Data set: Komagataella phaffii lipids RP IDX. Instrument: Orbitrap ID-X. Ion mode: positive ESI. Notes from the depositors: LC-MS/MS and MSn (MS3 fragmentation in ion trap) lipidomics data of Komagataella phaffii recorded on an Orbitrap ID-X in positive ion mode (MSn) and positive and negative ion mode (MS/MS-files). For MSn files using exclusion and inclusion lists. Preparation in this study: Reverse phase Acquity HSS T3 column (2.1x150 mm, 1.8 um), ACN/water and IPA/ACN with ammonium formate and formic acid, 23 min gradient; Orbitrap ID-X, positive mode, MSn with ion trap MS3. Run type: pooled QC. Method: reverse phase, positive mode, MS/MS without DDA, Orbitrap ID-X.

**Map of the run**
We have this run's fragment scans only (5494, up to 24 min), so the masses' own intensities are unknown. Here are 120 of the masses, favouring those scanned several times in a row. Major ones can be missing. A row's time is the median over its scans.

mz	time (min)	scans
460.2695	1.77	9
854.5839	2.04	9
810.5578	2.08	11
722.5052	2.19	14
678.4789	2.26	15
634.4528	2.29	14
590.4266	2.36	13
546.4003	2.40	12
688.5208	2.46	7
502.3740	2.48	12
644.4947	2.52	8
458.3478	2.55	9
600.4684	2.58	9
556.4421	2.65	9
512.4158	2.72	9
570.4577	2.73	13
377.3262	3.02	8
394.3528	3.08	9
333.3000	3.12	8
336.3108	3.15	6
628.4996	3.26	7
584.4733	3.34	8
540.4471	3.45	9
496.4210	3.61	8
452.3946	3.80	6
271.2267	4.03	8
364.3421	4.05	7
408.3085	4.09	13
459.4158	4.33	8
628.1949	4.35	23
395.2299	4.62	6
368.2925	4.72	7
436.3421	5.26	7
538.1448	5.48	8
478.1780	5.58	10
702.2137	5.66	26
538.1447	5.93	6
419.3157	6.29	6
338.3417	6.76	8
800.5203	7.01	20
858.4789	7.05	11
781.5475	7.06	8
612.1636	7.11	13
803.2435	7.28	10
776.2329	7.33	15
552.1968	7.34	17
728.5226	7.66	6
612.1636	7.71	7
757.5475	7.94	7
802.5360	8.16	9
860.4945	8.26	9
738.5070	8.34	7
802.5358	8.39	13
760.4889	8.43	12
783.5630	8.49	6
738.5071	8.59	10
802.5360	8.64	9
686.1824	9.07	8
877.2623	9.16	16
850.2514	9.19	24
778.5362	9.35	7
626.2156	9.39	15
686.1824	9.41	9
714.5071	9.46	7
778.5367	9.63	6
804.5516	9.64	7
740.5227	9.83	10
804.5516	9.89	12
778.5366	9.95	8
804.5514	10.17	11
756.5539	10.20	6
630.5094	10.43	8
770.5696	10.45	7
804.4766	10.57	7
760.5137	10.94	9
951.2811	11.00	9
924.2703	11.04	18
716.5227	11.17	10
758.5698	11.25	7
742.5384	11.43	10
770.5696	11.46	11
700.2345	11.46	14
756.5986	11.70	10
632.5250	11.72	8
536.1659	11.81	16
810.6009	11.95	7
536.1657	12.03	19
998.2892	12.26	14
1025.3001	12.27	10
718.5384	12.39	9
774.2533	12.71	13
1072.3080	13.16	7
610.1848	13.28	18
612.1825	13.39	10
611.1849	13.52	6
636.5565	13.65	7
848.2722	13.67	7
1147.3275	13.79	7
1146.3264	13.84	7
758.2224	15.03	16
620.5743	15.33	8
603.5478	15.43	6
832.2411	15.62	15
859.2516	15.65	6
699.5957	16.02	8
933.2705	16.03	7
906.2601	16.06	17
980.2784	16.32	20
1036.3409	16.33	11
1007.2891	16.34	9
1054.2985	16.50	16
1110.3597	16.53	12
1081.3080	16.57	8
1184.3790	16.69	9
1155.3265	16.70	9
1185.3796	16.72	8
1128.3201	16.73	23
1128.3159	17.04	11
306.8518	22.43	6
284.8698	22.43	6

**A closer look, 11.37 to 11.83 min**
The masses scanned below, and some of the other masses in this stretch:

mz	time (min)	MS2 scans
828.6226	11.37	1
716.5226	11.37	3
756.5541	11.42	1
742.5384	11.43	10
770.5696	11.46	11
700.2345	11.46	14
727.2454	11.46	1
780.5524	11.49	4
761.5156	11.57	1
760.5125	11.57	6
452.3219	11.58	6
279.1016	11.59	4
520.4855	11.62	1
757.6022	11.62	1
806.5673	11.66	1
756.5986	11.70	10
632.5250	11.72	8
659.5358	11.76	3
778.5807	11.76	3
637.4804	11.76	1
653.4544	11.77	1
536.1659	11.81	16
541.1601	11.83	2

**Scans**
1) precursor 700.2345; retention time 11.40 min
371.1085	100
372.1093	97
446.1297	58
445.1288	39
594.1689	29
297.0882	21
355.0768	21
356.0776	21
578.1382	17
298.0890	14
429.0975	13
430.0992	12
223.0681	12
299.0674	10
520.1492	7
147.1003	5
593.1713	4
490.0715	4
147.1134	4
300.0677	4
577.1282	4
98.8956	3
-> Reads as siloxane background ion. A better scan would help confirm this.

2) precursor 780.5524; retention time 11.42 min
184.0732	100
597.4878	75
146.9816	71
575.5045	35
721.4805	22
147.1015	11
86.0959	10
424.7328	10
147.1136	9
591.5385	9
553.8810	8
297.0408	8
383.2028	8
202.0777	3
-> Ion formula C42H80NNaO8P+; adduct and structure open. Likely class: Glycerophospholipids.
Peaks:
597.4878 C39H65O4+
575.5045 C40H65NO+•
147.1015 C7H15O3+
146.9816 C2H5NaO4P+
86.0959 C5H12N+

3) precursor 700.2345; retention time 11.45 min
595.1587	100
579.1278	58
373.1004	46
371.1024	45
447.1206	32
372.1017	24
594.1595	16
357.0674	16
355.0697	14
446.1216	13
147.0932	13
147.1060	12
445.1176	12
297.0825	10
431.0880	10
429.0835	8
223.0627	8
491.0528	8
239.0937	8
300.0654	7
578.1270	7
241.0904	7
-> Reads as siloxane background ion. A better scan would help confirm this.

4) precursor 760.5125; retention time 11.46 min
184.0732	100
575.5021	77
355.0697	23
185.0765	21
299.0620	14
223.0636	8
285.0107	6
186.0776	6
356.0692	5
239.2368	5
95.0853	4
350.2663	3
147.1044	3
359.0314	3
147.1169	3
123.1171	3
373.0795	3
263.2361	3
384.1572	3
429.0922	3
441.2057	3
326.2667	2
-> Fragments are those of a phosphatidylserine. Mass fits PS 34:2, C40H74NO10P, as [M+H]+.
Peaks:
575.5021 C37H67O4+
239.2368 C16H31O+

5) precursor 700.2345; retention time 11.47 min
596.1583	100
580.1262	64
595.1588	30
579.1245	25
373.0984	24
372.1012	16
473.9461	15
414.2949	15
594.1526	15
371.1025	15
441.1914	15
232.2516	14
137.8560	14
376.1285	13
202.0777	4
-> Reads as siloxane background ion. A better scan would help confirm this.

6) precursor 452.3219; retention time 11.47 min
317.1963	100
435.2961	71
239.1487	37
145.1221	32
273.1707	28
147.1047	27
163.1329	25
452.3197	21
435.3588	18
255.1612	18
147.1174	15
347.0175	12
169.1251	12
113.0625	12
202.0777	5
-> Ion formula probably C22H46NO8+.

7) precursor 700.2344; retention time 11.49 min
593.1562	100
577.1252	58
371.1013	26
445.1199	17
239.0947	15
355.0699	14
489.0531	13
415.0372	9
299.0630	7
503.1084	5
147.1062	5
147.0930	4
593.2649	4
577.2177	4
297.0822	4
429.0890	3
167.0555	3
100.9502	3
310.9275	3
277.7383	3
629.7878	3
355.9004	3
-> Reads as siloxane background ion. A better scan would help confirm this.

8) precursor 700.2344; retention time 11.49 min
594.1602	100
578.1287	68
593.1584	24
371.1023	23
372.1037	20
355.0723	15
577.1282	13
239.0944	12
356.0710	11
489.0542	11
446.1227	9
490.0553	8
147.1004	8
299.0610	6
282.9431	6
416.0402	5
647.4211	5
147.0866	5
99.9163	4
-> Reads as siloxane background ion. A better scan would help confirm this.

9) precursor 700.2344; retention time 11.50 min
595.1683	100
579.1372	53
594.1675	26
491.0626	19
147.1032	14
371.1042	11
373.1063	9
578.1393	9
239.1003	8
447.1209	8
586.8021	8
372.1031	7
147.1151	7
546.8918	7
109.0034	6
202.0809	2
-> Reads as siloxane background ion. A better scan would help confirm this.

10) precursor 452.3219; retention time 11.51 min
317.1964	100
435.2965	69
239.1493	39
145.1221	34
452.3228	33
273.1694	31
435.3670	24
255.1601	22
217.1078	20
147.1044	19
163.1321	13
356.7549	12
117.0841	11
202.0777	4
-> Ion formula probably C22H46NO8+.

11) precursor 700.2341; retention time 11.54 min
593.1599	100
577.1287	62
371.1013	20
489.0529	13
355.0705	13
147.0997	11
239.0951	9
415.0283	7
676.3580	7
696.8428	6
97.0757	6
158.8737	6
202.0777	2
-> Reads as siloxane background ion. A better scan would help confirm this.

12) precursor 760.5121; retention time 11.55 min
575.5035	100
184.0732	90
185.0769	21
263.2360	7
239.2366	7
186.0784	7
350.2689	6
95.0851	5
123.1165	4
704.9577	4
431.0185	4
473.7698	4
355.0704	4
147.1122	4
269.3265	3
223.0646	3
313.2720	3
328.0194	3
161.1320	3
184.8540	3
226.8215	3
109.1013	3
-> Lipid: PS 34:2 (C40H74NO10P, [M+H]+).
Peaks:
575.5035 C37H67O4+
350.2689 C21H36NO3+
263.2360 C18H31O+
239.2366 C16H31O+
123.1165 C9H15+
95.0851 C7H11+

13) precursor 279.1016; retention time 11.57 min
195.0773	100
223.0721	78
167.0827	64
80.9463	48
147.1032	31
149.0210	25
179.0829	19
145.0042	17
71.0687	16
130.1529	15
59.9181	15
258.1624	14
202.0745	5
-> Ion formula probably C18H15O3+. This spectrum alone may not be enough to confirm it. Much of the strong signal is not assigned to this ion.

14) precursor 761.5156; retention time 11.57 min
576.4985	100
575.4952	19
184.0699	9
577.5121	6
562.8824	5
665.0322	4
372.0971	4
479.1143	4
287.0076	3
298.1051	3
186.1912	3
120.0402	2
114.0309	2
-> Probably PS 34:2, C40H74NO10P, as [M+H]+. The selected precursor is its M+1 isotope peak.

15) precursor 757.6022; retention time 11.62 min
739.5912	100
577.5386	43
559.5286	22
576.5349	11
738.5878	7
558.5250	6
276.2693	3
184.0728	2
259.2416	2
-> Ion formula C43H82NO9+; adduct and structure open. The selected precursor is its M+1 isotope peak.

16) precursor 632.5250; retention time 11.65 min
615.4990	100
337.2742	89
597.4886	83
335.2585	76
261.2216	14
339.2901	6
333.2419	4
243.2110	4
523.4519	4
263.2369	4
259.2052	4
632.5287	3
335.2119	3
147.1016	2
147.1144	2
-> The fragments point to diacylglycerol: DG 18:2_18:3, C39H66O5, [M+NH4]+.
Peaks:
632.5287 C39H70NO5+ precursor
615.4990 C39H67O5+ loss of NH3
333.2419 C21H33O3+
261.2216 C18H29O+

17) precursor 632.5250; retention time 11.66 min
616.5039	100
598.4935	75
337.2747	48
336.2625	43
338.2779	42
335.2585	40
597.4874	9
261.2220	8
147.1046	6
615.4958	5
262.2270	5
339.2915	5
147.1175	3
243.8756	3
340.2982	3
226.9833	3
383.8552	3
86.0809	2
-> Ion formula C39H70NO5+; adduct and structure open. Likely class: Glycerolipids.
Peaks:
616.5039 C39H68O5+•
615.4958 C39H67O5+ loss of NH3
598.4935 C39H66O4+•
597.4874 C39H65O4+ loss of H2O + NH3
337.2747 C24H35N+•

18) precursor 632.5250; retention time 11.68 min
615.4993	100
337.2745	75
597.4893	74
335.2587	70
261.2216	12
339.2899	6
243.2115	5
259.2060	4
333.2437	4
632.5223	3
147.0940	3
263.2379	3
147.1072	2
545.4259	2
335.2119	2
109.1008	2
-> DG 18:2_18:3, C39H66O5, [M+NH4]+; diacylglycerol by its class-specific fragments. Chain lengths come from the fragments; sn-positions and double-bond positions are open.
Peaks:
632.5223 C39H70NO5+ precursor
261.2216 C18H29O+

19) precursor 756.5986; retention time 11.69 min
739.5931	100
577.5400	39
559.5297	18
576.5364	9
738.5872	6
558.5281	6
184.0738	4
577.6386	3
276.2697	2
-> Lipid HexCer 37:2;O3 (C43H81NO9, [M+H]+); chains and positions are not fixed.
Peaks:
739.5931 C43H81NO8+•
738.5872 C43H80NO8+ loss of H2O
559.5297 C34H71O5+

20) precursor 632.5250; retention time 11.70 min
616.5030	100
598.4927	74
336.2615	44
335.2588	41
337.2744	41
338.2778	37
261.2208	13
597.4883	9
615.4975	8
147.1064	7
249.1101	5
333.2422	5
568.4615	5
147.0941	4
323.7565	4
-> Lipid: DG 18:2_18:3 (C39H66O5, [M+NH4]+).
Peaks:
615.4975 C39H67O5+ loss of NH3
598.4927 C39H66O4+•
597.4883 C39H65O4+ loss of H2O + NH3
333.2422 C21H33O3+
261.2208 C18H29O+

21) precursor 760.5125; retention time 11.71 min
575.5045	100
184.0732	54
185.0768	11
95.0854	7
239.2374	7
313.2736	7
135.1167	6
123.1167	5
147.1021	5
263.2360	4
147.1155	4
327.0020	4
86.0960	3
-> Level 3: PS 34:2 | C40H74NO10P | [M+H]+.
Peaks:
313.2736 C19H37O3+
263.2360 C18H31O+
239.2374 C16H31O+
147.1021 C7H15O3+
135.1167 C10H15+
123.1167 C9H15+
95.0854 C7H11+

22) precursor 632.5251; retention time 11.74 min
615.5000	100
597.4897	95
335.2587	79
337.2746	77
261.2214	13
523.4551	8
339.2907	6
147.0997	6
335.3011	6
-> diacylglycerol; DG 18:2_18:3; C39H66O5; [M+NH4]+.
Peaks:
261.2214 C18H29O+

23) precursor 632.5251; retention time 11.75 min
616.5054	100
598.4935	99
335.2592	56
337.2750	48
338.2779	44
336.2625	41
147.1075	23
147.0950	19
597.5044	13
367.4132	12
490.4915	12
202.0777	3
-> Ion formula C39H70NO5+; adduct and structure open. Likely class: Glycerolipids.
Peaks:
616.5054 C39H68O5+•
598.4935 C39H66O4+•
337.2750 C24H35N+•
335.2592 C24H33N+•

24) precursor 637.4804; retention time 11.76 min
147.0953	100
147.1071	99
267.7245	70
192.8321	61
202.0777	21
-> Comes out with scan 16, and the two masses fit one molecule, C39H66O5, as [M+NH4]+ there and [M+Na]+ here. That would make the ion C39H66NaO5+.

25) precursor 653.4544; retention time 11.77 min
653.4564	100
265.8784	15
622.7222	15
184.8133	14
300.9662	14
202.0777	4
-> Elutes with scan 16, and the two masses fit one molecule, C39H66O5, as [M+NH4]+ there and [M+K]+ here. That would make the ion C39H66KO5+.

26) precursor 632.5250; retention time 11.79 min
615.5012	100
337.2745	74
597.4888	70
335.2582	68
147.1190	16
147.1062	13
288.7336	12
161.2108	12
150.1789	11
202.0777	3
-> The fragments point to diacylglycerol: DG 18:2_18:3, C39H66O5, [M+NH4]+. Chain lengths come from the fragments; sn-positions and double-bond positions are open.
Peaks:
335.2582 C21H35O3+

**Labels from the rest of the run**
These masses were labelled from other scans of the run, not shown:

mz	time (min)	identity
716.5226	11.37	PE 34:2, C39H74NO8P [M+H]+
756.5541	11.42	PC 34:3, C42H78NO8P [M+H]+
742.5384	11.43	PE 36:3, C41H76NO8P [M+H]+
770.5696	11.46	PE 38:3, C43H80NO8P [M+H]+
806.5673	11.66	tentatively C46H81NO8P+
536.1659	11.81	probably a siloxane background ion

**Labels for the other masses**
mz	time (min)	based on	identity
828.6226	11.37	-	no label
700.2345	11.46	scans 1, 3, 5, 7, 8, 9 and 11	probably a siloxane background ion
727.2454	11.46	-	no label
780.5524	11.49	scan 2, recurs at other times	C42H80NNaO8P+ (perhaps background, or a peak's tail)
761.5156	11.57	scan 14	perhaps an isotope peak of C40H75NO10P+
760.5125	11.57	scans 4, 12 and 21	PS 34:2, C40H74NO10P [M+H]+
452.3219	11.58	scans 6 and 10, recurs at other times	tentatively C22H46NO8+ (perhaps background, or a peak's tail)
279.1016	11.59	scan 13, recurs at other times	tentatively C18H15O3+ (the spectrum may be mixed) (perhaps background, or a peak's tail)
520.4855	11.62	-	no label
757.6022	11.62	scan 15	perhaps an isotope peak of C43H82NO9+
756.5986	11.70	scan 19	HexCer 37:2;O3, C43H81NO9 [M+H]+
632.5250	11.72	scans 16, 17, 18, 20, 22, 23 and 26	DG 18:2_18:3, C39H66O5 [M+NH4]+
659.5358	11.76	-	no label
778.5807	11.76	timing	probably [M+Na]+ of the molecule that gives 756.5986 (HexCer 37:2;O3)
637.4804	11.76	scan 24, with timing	probably [M+Na]+ of the molecule that gives 632.5250 (DG 18:2_18:3)
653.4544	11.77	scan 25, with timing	probably [M+K]+ of the molecule that gives 632.5250 (DG 18:2_18:3)
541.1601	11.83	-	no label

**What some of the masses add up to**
- At 11.70 min, 2 masses probably come from one molecule, HexCer 37:2;O3 (C43H81NO9): 756.5986 [M+H]+ and 778.5807 [M+Na]+.
- At 11.72 min, 3 masses probably come from one molecule, DG 18:2_18:3 (C39H66O5): 632.5250 [M+NH4]+, 637.4804 [M+Na]+ and 653.4544 [M+K]+.